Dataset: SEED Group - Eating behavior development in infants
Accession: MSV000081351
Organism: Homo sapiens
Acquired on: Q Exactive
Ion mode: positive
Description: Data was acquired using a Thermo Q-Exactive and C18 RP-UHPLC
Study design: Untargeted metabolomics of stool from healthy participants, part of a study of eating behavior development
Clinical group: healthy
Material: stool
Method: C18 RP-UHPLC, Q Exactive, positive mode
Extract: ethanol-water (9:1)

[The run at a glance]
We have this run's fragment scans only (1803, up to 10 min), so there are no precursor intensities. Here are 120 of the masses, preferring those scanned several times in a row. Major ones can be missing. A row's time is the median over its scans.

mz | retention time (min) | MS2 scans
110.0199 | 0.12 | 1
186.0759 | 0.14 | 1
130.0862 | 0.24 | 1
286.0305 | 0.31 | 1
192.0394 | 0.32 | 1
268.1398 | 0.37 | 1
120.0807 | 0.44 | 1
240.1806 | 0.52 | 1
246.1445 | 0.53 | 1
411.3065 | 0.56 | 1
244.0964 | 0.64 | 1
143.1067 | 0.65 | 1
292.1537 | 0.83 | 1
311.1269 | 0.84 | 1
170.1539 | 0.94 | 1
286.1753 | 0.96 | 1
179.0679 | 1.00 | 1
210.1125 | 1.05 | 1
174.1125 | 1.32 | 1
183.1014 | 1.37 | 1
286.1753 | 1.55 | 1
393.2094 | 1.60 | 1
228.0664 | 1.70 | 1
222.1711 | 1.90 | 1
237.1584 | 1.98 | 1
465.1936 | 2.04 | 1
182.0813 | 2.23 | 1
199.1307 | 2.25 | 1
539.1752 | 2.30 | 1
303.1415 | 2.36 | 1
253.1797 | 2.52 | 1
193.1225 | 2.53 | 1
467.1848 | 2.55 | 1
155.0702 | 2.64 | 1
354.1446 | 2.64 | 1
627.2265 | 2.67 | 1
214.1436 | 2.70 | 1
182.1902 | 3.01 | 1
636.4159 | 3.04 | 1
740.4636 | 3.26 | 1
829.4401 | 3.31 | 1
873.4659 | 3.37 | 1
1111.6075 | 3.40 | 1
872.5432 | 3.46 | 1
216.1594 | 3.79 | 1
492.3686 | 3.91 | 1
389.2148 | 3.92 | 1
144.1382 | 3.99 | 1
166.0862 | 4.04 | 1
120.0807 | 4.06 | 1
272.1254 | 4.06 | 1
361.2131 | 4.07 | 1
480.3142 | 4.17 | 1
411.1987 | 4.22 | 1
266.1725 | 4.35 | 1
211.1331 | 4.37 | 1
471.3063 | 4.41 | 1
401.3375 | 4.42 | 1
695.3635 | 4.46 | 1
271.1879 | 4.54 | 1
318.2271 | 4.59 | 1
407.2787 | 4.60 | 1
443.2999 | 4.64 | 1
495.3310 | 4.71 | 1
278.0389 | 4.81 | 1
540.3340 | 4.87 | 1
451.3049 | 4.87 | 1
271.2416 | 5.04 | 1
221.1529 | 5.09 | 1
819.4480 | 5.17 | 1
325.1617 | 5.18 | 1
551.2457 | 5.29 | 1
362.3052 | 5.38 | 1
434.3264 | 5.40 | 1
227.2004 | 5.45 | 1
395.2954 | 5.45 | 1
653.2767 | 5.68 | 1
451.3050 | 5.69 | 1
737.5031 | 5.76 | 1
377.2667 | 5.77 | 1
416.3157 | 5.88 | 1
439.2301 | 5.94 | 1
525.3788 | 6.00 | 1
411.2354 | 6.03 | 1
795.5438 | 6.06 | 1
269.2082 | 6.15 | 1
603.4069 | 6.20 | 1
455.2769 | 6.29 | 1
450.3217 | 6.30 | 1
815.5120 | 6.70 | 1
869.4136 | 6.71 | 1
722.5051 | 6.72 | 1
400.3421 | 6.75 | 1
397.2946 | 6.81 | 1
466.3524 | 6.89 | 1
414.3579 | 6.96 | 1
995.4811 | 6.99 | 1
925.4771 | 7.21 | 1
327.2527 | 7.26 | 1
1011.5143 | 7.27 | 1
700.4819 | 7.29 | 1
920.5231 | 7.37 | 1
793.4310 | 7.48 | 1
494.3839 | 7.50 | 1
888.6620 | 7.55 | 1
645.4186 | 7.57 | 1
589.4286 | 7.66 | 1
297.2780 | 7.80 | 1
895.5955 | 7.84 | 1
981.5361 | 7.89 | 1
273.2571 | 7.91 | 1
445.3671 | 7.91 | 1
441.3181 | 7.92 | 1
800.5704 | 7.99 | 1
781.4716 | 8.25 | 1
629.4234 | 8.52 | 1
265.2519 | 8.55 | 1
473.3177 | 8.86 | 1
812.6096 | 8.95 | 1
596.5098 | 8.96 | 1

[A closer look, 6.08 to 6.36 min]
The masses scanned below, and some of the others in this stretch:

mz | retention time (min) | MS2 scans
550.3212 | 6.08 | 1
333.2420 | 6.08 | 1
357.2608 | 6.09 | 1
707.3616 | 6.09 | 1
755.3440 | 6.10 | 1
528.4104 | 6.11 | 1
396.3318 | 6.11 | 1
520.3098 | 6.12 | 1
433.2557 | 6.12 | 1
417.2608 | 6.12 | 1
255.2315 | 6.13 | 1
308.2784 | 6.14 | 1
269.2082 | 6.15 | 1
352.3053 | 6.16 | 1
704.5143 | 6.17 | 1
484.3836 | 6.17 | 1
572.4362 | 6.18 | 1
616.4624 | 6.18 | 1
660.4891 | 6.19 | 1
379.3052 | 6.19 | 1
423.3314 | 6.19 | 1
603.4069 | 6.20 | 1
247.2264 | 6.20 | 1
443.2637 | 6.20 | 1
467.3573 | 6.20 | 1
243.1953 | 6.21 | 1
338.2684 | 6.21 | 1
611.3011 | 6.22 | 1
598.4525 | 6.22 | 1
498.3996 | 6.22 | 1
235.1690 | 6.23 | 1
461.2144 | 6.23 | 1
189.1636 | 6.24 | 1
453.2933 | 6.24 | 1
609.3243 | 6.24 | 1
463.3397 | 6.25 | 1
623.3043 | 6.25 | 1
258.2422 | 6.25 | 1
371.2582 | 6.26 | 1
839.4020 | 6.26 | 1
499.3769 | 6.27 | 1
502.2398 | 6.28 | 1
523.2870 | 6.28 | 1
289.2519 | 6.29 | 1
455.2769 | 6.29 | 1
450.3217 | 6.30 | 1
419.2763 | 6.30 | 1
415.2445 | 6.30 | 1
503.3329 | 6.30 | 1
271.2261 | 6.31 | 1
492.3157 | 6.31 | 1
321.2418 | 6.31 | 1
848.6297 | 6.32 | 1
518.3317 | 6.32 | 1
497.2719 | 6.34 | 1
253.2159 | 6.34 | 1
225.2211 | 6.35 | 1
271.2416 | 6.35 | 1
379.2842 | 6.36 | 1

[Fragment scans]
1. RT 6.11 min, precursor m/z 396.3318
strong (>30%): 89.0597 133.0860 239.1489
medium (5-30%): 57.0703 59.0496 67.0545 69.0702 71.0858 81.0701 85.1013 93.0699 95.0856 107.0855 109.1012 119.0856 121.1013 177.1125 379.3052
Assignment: Likely formula C20H42O6 ([M+NH4]+, ion C20H46NO6+).
Possible structures for C20H42O6 [M+NH4]+ (probability):
- 2-[2-[2-[2-(2-decoxyethoxy)ethoxy]ethoxy]ethoxy]ethanol, CCCCCCCCCCOCCOCCOCCOCCOCCO (0.52)
- CCCCC(C)CCCCOCCOCCOCCOCCOCCO (0.06)
- CCCCCCC(C)CCOCCOCCOCCOCCOCCO (0.05)
- CC(C)CCCCCCCOCCOCCOCCOCCOCCO (0.04)
- CCCCCC(C)CCCOCCOCCOCCOCCOCCO (0.04)
- other (0.29)
Peak assignments:
- 57.0703 = C4H9+
- 59.0496 = C3H7O+
- 67.0545 = C5H7+
- 69.0702 = C5H9+
- 71.0858 = C5H11+
- 81.0701 = C6H9+
- 85.1013 = C6H13+
- 89.0597 = C4H9O2+
- 93.0699 = C7H9+
- 95.0856 = C7H11+
- 107.0855 = C8H11+
- 109.1012 = C8H13+
- 119.0856 = C9H11+
- 133.0860 = C6H13O3+
- 177.1125 = C8H17O4+
- 239.1489 = C10H23O6+ (C10H23N lost)
- 379.3052 = C20H43O6+ (NH3 lost)

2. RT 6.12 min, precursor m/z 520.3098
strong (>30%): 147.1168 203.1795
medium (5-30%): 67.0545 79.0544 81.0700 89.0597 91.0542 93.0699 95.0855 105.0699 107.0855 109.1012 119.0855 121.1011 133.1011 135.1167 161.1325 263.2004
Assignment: Formula C25H42O10 ([M+NH4]+), rings plus double bonds: 5. No structure assigned.
Peak assignments:
- 67.0545 = C5H7+
- 79.0544 = C6H7+
- 81.0700 = C6H9+
- 89.0597 = C4H9O2+
- 91.0542 = C7H7+
- 93.0699 = C7H9+
- 95.0855 = C7H11+
- 105.0699 = C8H9+
- 107.0855 = C8H11+
- 109.1012 = C8H13+
- 119.0855 = C9H11+
- 133.1011 = C10H13+
- 135.1167 = C10H15+
- 147.1168 = C11H15+
- 161.1325 = C12H17+
- 203.1795 = C15H23+
- 263.2004 = C17H27O2+

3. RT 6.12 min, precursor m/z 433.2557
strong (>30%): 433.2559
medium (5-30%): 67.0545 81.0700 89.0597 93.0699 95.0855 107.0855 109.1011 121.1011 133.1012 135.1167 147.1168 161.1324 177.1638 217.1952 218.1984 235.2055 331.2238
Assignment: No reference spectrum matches. Formula: undetermined. Low-mass fragments fit 161.1324 C12H17+, 147.1168 C11H15+, 135.1167 C10H15+, 133.1012 C10H13+, 109.1011 C8H13+, 107.0855 C8H11+, 95.0855 C7H11+, 93.0699 C7H9+, 89.0597 C4H9O2+, 81.0700 C6H9+, 67.0545 C5H7+.

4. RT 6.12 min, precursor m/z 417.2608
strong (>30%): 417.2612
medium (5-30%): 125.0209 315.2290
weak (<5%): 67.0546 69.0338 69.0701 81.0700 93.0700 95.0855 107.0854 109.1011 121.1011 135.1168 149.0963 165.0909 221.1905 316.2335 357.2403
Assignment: Elutes with scan 1, and together they fit one molecule, C20H42O6, as [M+NH4]+ there and [M+K]+ here. Going by this scan only: Likely formula C23H38O5 ([M+Na]+, ion C23H38NaO5+).
Peak assignments:
- 67.0546 = C5H7+
- 69.0338 = C4H5O+
- 69.0701 = C5H9+
- 81.0700 = C6H9+
- 93.0700 = C7H9+
- 95.0855 = C7H11+
- 107.0854 = C8H11+
- 109.1011 = C8H13+
- 125.0209 = C4H6NaO3+
- 135.1168 = C10H15+
- 149.0963 = C10H13O+
- 165.0909 = C10H13O2+
- 221.1905 = C15H25O+ (C8H13NaO4 lost)
- 315.2290 = C19H32NaO2+ (C4H6O3 lost)
- 357.2403 = C21H34NaO3+ (C2H4O2 lost)
- 417.2612 = precursor

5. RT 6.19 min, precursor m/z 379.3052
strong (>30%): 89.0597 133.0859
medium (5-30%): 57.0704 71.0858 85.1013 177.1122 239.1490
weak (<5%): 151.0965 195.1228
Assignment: Comes out with scan 1, and the two masses fit one molecule, C20H42O6, as [M+NH4]+ there and [M+H]+ here. Tentatively 2-[2-[2-[2-(2-decoxyethoxy)ethoxy]ethoxy]ethoxy]ethanol, CCCCCCCCCCOCCOCCOCCOCCOCCO or a related isomer (C20H42O6, [M+H]+). Class: Organooxygen compounds.
Peak assignments:
- 57.0704 = C4H9+
- 71.0858 = C5H11+
- 85.1013 = C6H13+
- 89.0597 = C4H9O2+
- 133.0859 = C6H13O3+
- 177.1122 = C8H17O4+
- 239.1490 = C10H23O6+ (C10H20 lost)

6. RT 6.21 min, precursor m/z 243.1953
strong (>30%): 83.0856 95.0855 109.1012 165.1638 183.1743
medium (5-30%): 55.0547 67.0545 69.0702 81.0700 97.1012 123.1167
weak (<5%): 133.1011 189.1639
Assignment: Ion formula C14H27O3+; adduct and structure open.
Possible structures for C14H26O3 [M+H]+ (probability):
- [(Z)-12-hydroxydodec-9-enyl] acetate, CC(=O)OCCCCCCCCC=CCCO (0.15)
- other (0.85)
Peak assignments:
- 55.0547 = C4H7+ (C10H20O3 lost)
- 67.0545 = C5H7+ (C9H20O3 lost)
- 69.0702 = C5H9+ (C9H18O3 lost)
- 81.0700 = C6H9+ (C8H18O3 lost)
- 83.0856 = C6H11+ (C8H16O3 lost)
- 95.0855 = C7H11+ (C7H16O3 lost)
- 97.1012 = C7H13+ (C7H14O3 lost)
- 109.1012 = C8H13+ (C6H14O3 lost)
- 123.1167 = C9H15+ (C5H12O3 lost)
- 165.1638 = C12H21+ (C2H6O3 lost)
- 183.1743 = C12H23O+ (C2H4O2 lost)

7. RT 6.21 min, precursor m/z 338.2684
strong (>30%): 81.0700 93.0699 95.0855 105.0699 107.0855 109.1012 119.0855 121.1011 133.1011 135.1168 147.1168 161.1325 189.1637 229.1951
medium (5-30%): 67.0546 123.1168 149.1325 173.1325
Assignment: Likely formula C20H32O3 ([M+NH4]+, ion C20H36NO3+).
Peak assignments:
- 67.0546 = C5H7+
- 81.0700 = C6H9+
- 93.0699 = C7H9+
- 95.0855 = C7H11+
- 105.0699 = C8H9+
- 107.0855 = C8H11+
- 109.1012 = C8H13+
- 119.0855 = C9H11+
- 123.1168 = C9H15+
- 133.1011 = C10H13+
- 135.1168 = C10H15+
- 147.1168 = C11H15+ (C9H21NO3 lost)
- 149.1325 = C11H17+ (C9H19NO3 lost)
- 161.1325 = C12H17+ (C8H19NO3 lost)
- 173.1325 = C13H17+
- 189.1637 = C14H21+ (C6H15NO3 lost)
- 229.1951 = C17H25+

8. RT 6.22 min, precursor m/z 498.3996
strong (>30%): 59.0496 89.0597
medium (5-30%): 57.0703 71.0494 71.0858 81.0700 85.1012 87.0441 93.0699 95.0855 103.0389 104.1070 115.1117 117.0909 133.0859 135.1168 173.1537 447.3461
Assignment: Likely formula C25H52O8 ([M+NH4]+, ion C25H56NO8+). Class: Organooxygen compounds.
Possible structures for C25H52O8 [M+NH4]+ (probability):
- CCCCOCC(C)OCC(C)OCC(C)OCC(C)OCC(C)OCC(C)OCC(C)O (0.36)
- CCCCOC(C)COC(C)COC(C)COC(C)COC(C)COC(C)COC(C)CO (0.07)
- CCC(C)OCC(C)OCC(C)OCC(C)OCC(C)OCC(C)OCC(C)OCC(C)O (0.05)
- CC(C)COC(C)COC(C)COC(C)COC(C)COC(C)COC(C)COC(C)CO (0.04)
- other (0.48)
Peak assignments:
- 57.0703 = C4H9+
- 59.0496 = C3H7O+
- 71.0494 = C4H7O+
- 71.0858 = C5H11+
- 81.0700 = C6H9+
- 85.1012 = C6H13+
- 87.0441 = C4H7O2+
- 89.0597 = C4H9O2+
- 93.0699 = C7H9+
- 95.0855 = C7H11+
- 103.0389 = C4H7O3+
- 115.1117 = C7H15O+
- 117.0909 = C6H13O2+
- 133.0859 = C6H13O3+
- 135.1168 = C10H15+
- 173.1537 = C10H21O2+

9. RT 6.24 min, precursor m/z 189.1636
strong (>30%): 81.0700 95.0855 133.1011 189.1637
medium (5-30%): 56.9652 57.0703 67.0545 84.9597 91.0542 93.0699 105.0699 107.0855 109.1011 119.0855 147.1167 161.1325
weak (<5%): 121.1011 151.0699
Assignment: Ion formula C14H21+; adduct and structure open.
Peak assignments:
- 57.0703 = C4H9+ (C10H12 lost)
- 67.0545 = C5H7+ (C9H14 lost)
- 81.0700 = C6H9+ (C8H12 lost)
- 91.0542 = C7H7+ (C7H14 lost)
- 93.0699 = C7H9+ (C7H12 lost)
- 95.0855 = C7H11+ (C7H10 lost)
- 105.0699 = C8H9+ (C6H12 lost)
- 107.0855 = C8H11+ (C6H10 lost)
- 109.1011 = C8H13+ (C6H8 lost)
- 119.0855 = C9H11+ (C5H10 lost)
- 133.1011 = C10H13+ (C4H8 lost)
- 147.1167 = C11H15+ (C3H6 lost)
- 161.1325 = C12H17+ (C2H4 lost)
- 189.1637 = precursor

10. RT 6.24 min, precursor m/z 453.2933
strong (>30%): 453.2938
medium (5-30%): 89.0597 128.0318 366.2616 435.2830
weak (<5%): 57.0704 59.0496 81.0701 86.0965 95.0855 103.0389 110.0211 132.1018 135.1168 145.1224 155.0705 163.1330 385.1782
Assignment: Likely formula C22H42N2O6 ([M+Na]+, ion C22H42N2NaO6+). Class: Carboxylic acids and derivatives.
Possible structures for C22H42N2O6 [M+Na]+ (probability):
- N-3-hydroxy-13-methyl-hexadecanoyl glycyl-serine, CC(C)CCCCCCCCCCCC(O)CC(=O)NCC(=O)NC(CO)C(=O)O (0.10)
- other (0.90)
Peak assignments:
- 57.0704 = C4H9+
- 59.0496 = C3H7O+
- 81.0701 = C6H9+
- 86.0965 = C5H12N+
- 95.0855 = C7H11+
- 103.0389 = C4H7O3+
- 110.0211 = C3H5NNaO2+
- 128.0318 = C3H7NNaO3+
- 132.1018 = C6H14NO2+
- 135.1168 = C10H15+
- 145.1224 = C8H17O2+
- 155.0705 = C8H11O3+
- 163.1330 = C8H19O3+
- 366.2616 = C19H37NNaO4+ (C3H5NO2 lost)
- 435.2830 = C22H40N2NaO5+ (H2O lost)
- 453.2938 = precursor

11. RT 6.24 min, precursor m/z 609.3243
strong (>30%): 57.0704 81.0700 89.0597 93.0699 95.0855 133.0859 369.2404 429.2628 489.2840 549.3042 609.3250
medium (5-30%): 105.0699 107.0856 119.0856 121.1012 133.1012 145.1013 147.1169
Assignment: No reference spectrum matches. Tentative formulas, best first: C32H49O11+, score 0.21. Mass differences fit C2H4O2 to 549.3042, C6H12O6 to 429.2628. Low-mass fragments fit 147.1169 C11H15+, 145.1013 C11H13+, 133.1012 C10H13+, 119.0856 C9H11+, 107.0856 C8H11+, 105.0699 C8H9+, 95.0855 C7H11+, 93.0699 C7H9+, 89.0597 C4H9O2+, 81.0700 C6H9+, 57.0704 C4H9+.

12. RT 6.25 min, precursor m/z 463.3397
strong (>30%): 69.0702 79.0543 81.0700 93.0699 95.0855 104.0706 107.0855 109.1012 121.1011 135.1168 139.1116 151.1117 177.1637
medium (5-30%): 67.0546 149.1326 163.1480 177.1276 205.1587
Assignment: Ion formula C28H47O5+; adduct and structure open.
Peak assignments:
- 67.0546 = C5H7+
- 69.0702 = C5H9+
- 79.0543 = C6H7+
- 81.0700 = C6H9+
- 93.0699 = C7H9+
- 95.0855 = C7H11+
- 107.0855 = C8H11+
- 109.1012 = C8H13+
- 135.1168 = C10H15+
- 139.1116 = C9H15O+
- 149.1326 = C11H17+
- 151.1117 = C10H15O+
- 163.1480 = C12H19+
- 177.1276 = C12H17O+
- 177.1637 = C13H21+
- 205.1587 = C14H21O+

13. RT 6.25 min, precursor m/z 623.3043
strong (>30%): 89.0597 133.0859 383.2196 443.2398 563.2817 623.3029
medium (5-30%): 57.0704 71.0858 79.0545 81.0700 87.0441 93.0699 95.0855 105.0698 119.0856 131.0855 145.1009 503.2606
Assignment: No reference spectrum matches. Tentative formulas, best first: C30H48NaO12+, score 0.15. Mass differences fit C2H4O2 to 563.2817, C6H12O6 to 443.2398. Low-mass fragments fit 145.1009 C11H13+, 131.0855 C10H11+, 119.0856 C9H11+, 105.0698 C8H9+, 95.0855 C7H11+, 93.0699 C7H9+, 89.0597 C4H9O2+, 87.0441 C4H7O2+, 81.0700 C6H9+, 79.0545 C6H7+, 71.0858 C5H11+, 57.0704 C4H9+.

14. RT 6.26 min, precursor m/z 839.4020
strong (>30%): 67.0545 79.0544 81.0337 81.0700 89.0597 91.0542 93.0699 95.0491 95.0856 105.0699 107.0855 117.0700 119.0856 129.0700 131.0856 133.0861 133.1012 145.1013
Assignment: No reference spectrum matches. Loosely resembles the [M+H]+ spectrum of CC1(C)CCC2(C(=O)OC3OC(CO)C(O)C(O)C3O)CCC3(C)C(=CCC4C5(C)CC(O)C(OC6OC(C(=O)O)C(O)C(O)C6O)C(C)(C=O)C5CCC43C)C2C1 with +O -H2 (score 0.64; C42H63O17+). Formula: undetermined. Low-mass fragments fit 145.1013 C11H13+, 133.1012 C10H13+, 133.0861 C6H13O3+, 131.0856 C10H11+, 129.0700 C10H9+, 119.0856 C9H11+, 117.0700 C9H9+, 107.0855 C8H11+, 105.0699 C8H9+, 95.0856 C7H11+, 93.0699 C7H9+, 91.0542 C7H7+, 89.0597 C4H9O2+, 81.0700 C6H9+, 81.0337 C5H5O+, 79.0544 C6H7+, 67.0545 C5H7+.

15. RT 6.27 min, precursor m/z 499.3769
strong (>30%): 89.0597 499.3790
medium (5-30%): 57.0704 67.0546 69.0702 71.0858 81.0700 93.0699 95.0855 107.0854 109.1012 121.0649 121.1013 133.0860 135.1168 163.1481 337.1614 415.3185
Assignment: Best ion formula, uncertain: C32H51O4+.
Peak assignments:
- 57.0704 = C4H9+
- 67.0546 = C5H7+
- 69.0702 = C5H9+
- 71.0858 = C5H11+
- 81.0700 = C6H9+
- 93.0699 = C7H9+
- 95.0855 = C7H11+
- 107.0854 = C8H11+
- 109.1012 = C8H13+
- 121.0649 = C8H9O+
- 135.1168 = C10H15+
- 163.1481 = C12H19+
- 415.3185 = C27H43O3+ (C5H8O lost)
- 499.3790 = precursor

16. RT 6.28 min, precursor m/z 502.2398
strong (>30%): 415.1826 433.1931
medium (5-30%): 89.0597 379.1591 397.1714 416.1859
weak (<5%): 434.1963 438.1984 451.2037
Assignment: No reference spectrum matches. Tentative formulas, best first: C22H36N3O10+, score 0.15. Low-mass fragments fit 89.0597 C4H9O2+.

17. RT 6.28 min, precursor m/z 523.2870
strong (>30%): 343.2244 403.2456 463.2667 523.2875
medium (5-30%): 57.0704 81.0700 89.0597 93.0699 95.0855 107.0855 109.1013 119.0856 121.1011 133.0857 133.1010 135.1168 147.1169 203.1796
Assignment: Likely formula C26H44O9 ([M+Na]+, ion C26H44NaO9+).
Peak assignments:
- 57.0704 = C4H9+
- 81.0700 = C6H9+
- 89.0597 = C4H9O2+
- 93.0699 = C7H9+
- 95.0855 = C7H11+
- 107.0855 = C8H11+
- 109.1013 = C8H13+
- 119.0856 = C9H11+
- 133.0857 = C6H13O3+
- 133.1010 = C10H13+
- 135.1168 = C10H15+
- 147.1169 = C11H15+
- 203.1796 = C15H23+
- 343.2244 = C20H32NaO3+ (C6H12O6 lost)
- 463.2667 = C24H40NaO7+ (C2H4O2 lost)
- 523.2875 = precursor

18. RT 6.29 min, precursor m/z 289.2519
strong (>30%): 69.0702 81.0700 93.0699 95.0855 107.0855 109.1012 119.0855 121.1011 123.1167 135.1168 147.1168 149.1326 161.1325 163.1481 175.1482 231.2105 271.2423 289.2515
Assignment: Ion formula C20H33O+; adduct and structure open.
Peak assignments:
- 69.0702 = C5H9+
- 81.0700 = C6H9+
- 93.0699 = C7H9+ (C13H24O lost)
- 95.0855 = C7H11+ (C13H22O lost)
- 107.0855 = C8H11+ (C12H22O lost)
- 109.1012 = C8H13+ (C12H20O lost)
- 119.0855 = C9H11+ (C11H22O lost)
- 123.1167 = C9H15+ (C11H18O lost)
- 135.1168 = C10H15+ (C10H18O lost)
- 147.1168 = C11H15+ (C9H18O lost)
- 149.1326 = C11H17+ (C9H16O lost)
- 161.1325 = C12H17+ (C8H16O lost)
- 163.1481 = C12H19+ (C8H14O lost)
- 175.1482 = C13H19+ (C7H14O lost)
- 231.2105 = C17H27+ (C3H6O lost)
- 271.2423 = C20H31+ (H2O lost)
- 289.2515 = precursor

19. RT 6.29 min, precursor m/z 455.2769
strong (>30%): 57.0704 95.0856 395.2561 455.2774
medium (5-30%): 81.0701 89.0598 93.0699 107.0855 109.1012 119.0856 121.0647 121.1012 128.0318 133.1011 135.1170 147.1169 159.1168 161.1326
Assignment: Likely formula C26H40O5 ([M+Na]+, ion C26H40NaO5+). Another ion of the same compound would help confirm this.
Peak assignments:
- 57.0704 = C4H9+
- 81.0701 = C6H9+
- 93.0699 = C7H9+
- 95.0856 = C7H11+
- 107.0855 = C8H11+
- 109.1012 = C8H13+
- 119.0856 = C9H11+
- 121.0647 = C8H9O+
- 133.1011 = C10H13+
- 135.1170 = C10H15+
- 147.1169 = C11H15+
- 159.1168 = C12H15+
- 161.1326 = C12H17+
- 395.2561 = C24H36NaO3+ (C2H4O2 lost)
- 455.2774 = precursor

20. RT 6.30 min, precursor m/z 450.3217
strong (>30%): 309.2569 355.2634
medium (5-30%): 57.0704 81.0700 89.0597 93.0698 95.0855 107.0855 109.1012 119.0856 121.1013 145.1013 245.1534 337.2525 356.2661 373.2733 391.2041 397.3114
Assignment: Appears at about the same time as scan 19, and the two masses fit one molecule, C26H40O5, as [M+Na]+ there and [M+NH4]+ here. That would make the ion C26H44NO5+.
Peak assignments:
- 57.0704 = C4H9+
- 81.0700 = C6H9+
- 93.0698 = C7H9+
- 95.0855 = C7H11+
- 107.0855 = C8H11+
- 109.1012 = C8H13+
- 119.0856 = C9H11+
- 145.1013 = C11H13+
- 245.1534 = C16H21O2+
- 309.2569 = C23H33+
- 337.2525 = C24H33O+
- 355.2634 = C24H35O2+
- 373.2733 = C24H37O3+ (C2H7NO2 lost)

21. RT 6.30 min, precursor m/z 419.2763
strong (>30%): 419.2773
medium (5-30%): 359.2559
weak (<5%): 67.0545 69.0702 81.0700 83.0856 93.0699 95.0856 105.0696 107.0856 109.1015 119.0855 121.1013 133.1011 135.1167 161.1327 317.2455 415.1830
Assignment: Best ion formula, uncertain: C23H40NaO5+.
Peak assignments:
- 67.0545 = C5H7+
- 69.0702 = C5H9+
- 81.0700 = C6H9+
- 83.0856 = C6H11+
- 93.0699 = C7H9+
- 95.0856 = C7H11+
- 105.0696 = C8H9+
- 107.0856 = C8H11+
- 109.1015 = C8H13+
- 119.0855 = C9H11+
- 133.1011 = C10H13+
- 135.1167 = C10H15+
- 161.1327 = C12H17+
- 317.2455 = C19H34NaO2+ (C4H6O3 lost)
- 359.2559 = C21H36NaO3+ (C2H4O2 lost)
- 419.2773 = precursor

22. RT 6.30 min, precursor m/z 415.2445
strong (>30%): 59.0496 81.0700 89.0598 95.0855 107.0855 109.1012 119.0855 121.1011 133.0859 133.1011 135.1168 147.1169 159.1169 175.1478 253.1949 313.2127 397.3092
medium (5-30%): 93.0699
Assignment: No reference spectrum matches. Tentative formulas, best first: C18H40O8P+, score 0.10; C20H35N2O7+, score 0.09. Low-mass fragments fit 159.1169 C12H15+, 147.1169 C11H15+, 135.1168 C10H15+, 133.1011 C10H13+, 119.0855 C9H11+, 109.1012 C8H13+, 107.0855 C8H11+, 95.0855 C7H11+, 93.0699 C7H9+, 89.0598 C4H9O2+, 81.0700 C6H9+, 59.0496 C3H7O+.

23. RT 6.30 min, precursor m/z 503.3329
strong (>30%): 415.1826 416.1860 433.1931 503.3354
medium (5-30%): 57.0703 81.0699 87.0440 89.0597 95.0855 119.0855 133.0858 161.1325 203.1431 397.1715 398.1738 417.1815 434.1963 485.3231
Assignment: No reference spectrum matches. Formula: undetermined. Low-mass fragments fit 161.1325 C12H17+, 119.0855 C9H11+, 95.0855 C7H11+, 89.0597 C4H9O2+, 87.0440 C4H7O2+, 81.0699 C6H9+, 57.0703 C4H9+.

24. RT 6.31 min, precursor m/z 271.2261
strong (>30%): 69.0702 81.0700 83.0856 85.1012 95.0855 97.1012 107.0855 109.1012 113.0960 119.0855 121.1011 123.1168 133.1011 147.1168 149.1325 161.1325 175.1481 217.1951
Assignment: Level 3: related to FA 18:1;O2, with -C2H4O (-44.0262 Da). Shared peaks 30, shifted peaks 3. That gives C16H30O3 ([M+H]+). The formula is firmer than the structure.
Peak assignments:
- 69.0702 = C5H9+
- 81.0700 = C6H9+ (C10H22O3 lost)
- 83.0856 = C6H11+ (C10H20O3 lost)
- 85.1012 = C6H13+ (C10H18O3 lost)
- 95.0855 = C7H11+ (C9H20O3 lost)
- 97.1012 = C7H13+ (C9H18O3 lost)
- 107.0855 = C8H11+
- 109.1012 = C8H13+ (C8H18O3 lost)
- 113.0960 = C7H13O+ (C9H18O2 lost)
- 119.0855 = C9H11+
- 123.1168 = C9H15+ (C7H16O3 lost)
- 133.1011 = C10H13+
- 147.1168 = C11H15+
- 149.1325 = C11H17+
- 217.1951 = C16H25+ (3 H2O lost)

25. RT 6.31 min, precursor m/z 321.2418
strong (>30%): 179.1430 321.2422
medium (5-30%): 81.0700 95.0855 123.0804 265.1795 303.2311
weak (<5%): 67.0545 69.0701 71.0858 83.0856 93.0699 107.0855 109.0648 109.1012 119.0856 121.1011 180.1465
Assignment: Ion formula C20H33O3+; adduct and structure open.
Peak assignments:
- 67.0545 = C5H7+
- 69.0701 = C5H9+
- 71.0858 = C5H11+
- 81.0700 = C6H9+
- 93.0699 = C7H9+
- 95.0855 = C7H11+
- 107.0855 = C8H11+
- 109.0648 = C7H9O+
- 109.1012 = C8H13+
- 119.0856 = C9H11+
- 123.0804 = C8H11O+ (C12H22O2 lost)
- 179.1430 = C12H19O+ (C8H14O2 lost)
- 265.1795 = C16H25O3+ (C4H8 lost)
- 303.2311 = C20H31O2+ (H2O lost)
- 321.2422 = precursor

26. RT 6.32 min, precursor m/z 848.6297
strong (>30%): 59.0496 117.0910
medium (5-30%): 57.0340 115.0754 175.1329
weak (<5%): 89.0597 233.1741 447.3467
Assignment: [M+NH4]+ of C42H86O15, probably CC(O)COC(C)COC(C)COC(C)COC(C)COC(C)COC(C)COC(C)COC(C)COC(C)COC(C)COC(C)COC(C)COC(C)CO. Class: Organooxygen compounds.
Possible structures for C42H86O15 [M+NH4]+ (probability):
- CC(O)COC(C)COC(C)COC(C)COC(C)COC(C)COC(C)COC(C)COC(C)COC(C)COC(C)COC(C)COC(C)COC(C)CO (0.78)
- other (0.22)
Peak assignments:
- 57.0340 = C3H5O+
- 59.0496 = C3H7O+
- 89.0597 = C4H9O2+ (piece *COC(C)CO)
- 115.0754 = C6H11O2+
- 117.0910 = C6H13O2+
- 175.1329 = C9H19O3+

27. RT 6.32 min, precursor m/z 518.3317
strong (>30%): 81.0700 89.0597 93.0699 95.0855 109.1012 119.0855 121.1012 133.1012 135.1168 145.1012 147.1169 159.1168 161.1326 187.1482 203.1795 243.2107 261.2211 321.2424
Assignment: Elutes with scan 17, and the two masses fit one molecule, C26H44O9, as [M+Na]+ there and [M+NH4]+ here. That would make the ion C26H48NO9+.
Peak assignments:
- 81.0700 = C6H9+
- 89.0597 = C4H9O2+
- 93.0699 = C7H9+
- 95.0855 = C7H11+
- 109.1012 = C8H13+
- 119.0855 = C9H11+
- 133.1012 = C10H13+
- 135.1168 = C10H15+
- 145.1012 = C11H13+
- 147.1169 = C11H15+
- 159.1168 = C12H15+
- 161.1326 = C12H17+
- 187.1482 = C14H19+
- 203.1795 = C15H23+
- 243.2107 = C18H27+
- 261.2211 = C18H29O+
- 321.2424 = C20H33O3+ (C6H15NO6 lost)

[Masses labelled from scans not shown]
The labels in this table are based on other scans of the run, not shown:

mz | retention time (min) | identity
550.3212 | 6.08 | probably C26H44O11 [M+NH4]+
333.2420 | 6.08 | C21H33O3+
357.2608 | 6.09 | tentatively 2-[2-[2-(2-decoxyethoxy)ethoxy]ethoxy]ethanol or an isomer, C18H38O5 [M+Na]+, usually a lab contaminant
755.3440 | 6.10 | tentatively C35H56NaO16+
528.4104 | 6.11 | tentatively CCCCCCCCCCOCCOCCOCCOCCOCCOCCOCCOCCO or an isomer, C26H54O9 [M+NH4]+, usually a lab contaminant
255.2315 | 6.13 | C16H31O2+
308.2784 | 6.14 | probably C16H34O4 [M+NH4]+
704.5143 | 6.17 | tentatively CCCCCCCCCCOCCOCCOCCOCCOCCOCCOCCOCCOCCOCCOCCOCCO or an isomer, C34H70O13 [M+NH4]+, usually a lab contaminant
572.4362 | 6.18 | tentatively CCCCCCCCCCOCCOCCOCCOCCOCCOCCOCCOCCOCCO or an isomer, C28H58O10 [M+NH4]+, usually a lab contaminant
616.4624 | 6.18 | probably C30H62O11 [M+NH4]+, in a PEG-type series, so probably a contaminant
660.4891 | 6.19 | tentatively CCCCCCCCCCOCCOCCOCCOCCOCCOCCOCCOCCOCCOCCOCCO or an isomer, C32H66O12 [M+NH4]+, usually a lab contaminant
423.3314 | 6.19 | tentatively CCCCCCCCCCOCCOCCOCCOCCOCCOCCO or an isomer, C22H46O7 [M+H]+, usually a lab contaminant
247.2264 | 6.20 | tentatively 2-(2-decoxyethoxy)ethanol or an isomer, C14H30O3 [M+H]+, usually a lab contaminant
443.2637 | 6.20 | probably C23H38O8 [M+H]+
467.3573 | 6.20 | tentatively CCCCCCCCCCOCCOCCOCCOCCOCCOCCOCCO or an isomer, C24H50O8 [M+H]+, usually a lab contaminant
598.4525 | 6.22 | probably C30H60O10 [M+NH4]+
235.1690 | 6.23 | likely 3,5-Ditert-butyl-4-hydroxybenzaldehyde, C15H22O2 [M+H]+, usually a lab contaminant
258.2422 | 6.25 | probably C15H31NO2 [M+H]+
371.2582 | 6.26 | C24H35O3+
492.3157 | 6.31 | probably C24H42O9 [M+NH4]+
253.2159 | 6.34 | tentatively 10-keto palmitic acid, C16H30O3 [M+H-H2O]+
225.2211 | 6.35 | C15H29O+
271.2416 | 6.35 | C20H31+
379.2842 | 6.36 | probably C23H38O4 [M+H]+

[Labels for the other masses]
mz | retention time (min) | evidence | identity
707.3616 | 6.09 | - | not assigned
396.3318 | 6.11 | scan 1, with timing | probably [M+NH4]+ of the molecule that gives 379.3052 (C20H42O6), usually a lab contaminant
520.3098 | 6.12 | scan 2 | probably C25H42O10 [M+NH4]+
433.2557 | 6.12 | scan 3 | not assigned
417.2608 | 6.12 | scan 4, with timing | probably C23H38O5 [M+Na]+, though it may just be [M+K]+ of the molecule that gives 379.3052 (C20H42O6), usually a lab contaminant
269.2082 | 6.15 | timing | probably [M+Na]+ of the molecule that gives 247.2264 (tentatively 2-(2-decoxyethoxy)ethanol or an isomer), usually a lab contaminant
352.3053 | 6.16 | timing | probably [M+NH4]+ of the molecule that gives 357.2608 (C18H38O5), usually a lab contaminant
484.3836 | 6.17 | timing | probably [M+NH4]+ of the molecule that gives 467.3573 (tentatively CCCCCCCCCCOCCOCCOCCOCCOCCOCCOCCO or an isomer), usually a lab contaminant
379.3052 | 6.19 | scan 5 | tentatively 2-[2-[2-[2-(2-decoxyethoxy)ethoxy]ethoxy]ethoxy]ethanol or an isomer, C20H42O6 [M+H]+, usually a lab contaminant
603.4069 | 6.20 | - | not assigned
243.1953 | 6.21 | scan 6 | C14H27O3+
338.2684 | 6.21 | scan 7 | probably C20H32O3 [M+NH4]+
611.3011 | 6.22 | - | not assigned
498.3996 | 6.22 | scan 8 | probably C25H52O8 [M+NH4]+
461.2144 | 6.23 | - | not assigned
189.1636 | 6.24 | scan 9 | C14H21+
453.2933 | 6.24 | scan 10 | probably C22H42N2O6 [M+Na]+
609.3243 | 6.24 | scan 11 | not assigned
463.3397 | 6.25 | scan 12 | C28H47O5+
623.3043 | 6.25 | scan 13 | not assigned
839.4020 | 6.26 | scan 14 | not assigned
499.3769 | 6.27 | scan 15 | tentatively C32H51O4+
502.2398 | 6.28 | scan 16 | not assigned
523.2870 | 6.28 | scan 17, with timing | probably [M+Na]+ of the molecule that gives 518.3317 (C26H44O9)
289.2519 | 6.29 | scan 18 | C20H33O+
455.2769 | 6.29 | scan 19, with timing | probably [M+Na]+ of the molecule that gives 450.3217 (C26H40O5)
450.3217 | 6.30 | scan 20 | probably C26H40O5 [M+NH4]+
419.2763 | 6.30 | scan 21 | tentatively C23H40NaO5+
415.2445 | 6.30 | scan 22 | not assigned
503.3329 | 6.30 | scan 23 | not assigned
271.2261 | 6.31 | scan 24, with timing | probably [M+H]+ of the molecule that gives 253.2159 (tentatively 10-keto palmitic acid)
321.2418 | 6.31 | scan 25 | C20H33O3+
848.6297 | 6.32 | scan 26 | likely CC(O)COC(C)COC(C)COC(C)COC(C)COC(C)COC(C)COC(C)COC(C)COC(C)COC(C)COC(C)COC(C)COC(C)CO, C42H86O15 [M+NH4]+, usually a lab contaminant
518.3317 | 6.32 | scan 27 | probably C26H44O9 [M+NH4]+
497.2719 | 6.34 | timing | probably [M+Na]+ of the molecule that gives 492.3157 (C24H42O9)

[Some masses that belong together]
- At 6.09 min, 2 masses probably come from one molecule, tentatively 2-[2-[2-(2-decoxyethoxy)ethoxy]ethoxy]ethanol or an isomer (C18H38O5), usually a lab contaminant: 357.2608 [M+Na]+ and 352.3053 [M+NH4]+.
- At 6.19 min, 2 masses probably come from one molecule, tentatively 2-[2-[2-[2-(2-decoxyethoxy)ethoxy]ethoxy]ethoxy]ethanol or an isomer (C20H42O6), usually a lab contaminant: 379.3052 [M+H]+ and 396.3318 [M+NH4]+.
- At 6.20 min, 2 masses probably come from one molecule, tentatively 2-(2-decoxyethoxy)ethanol or an isomer (C14H30O3), usually a lab contaminant: 247.2264 [M+H]+ and 269.2082 [M+Na]+.
- At 6.20 min, 2 masses probably come from one molecule, tentatively CCCCCCCCCCOCCOCCOCCOCCOCCOCCOCCO or an isomer (C24H50O8), usually a lab contaminant: 467.3573 [M+H]+ and 484.3836 [M+NH4]+.
- At 6.30 min, 2 masses probably come from one molecule, C26H40O5: 450.3217 [M+NH4]+ and 455.2769 [M+Na]+.
- At 6.31 min, 2 masses probably come from one molecule, C24H42O9: 492.3157 [M+NH4]+ and 497.2719 [M+Na]+.
- At 6.32 min, 2 masses probably come from one molecule, C26H44O9: 518.3317 [M+NH4]+ and 523.2870 [M+Na]+.
- At 6.34 min, 2 masses probably come from one molecule, tentatively 10-keto palmitic acid (C16H30O3): 253.2159 [M+H-H2O]+ and 271.2261 [M+H]+.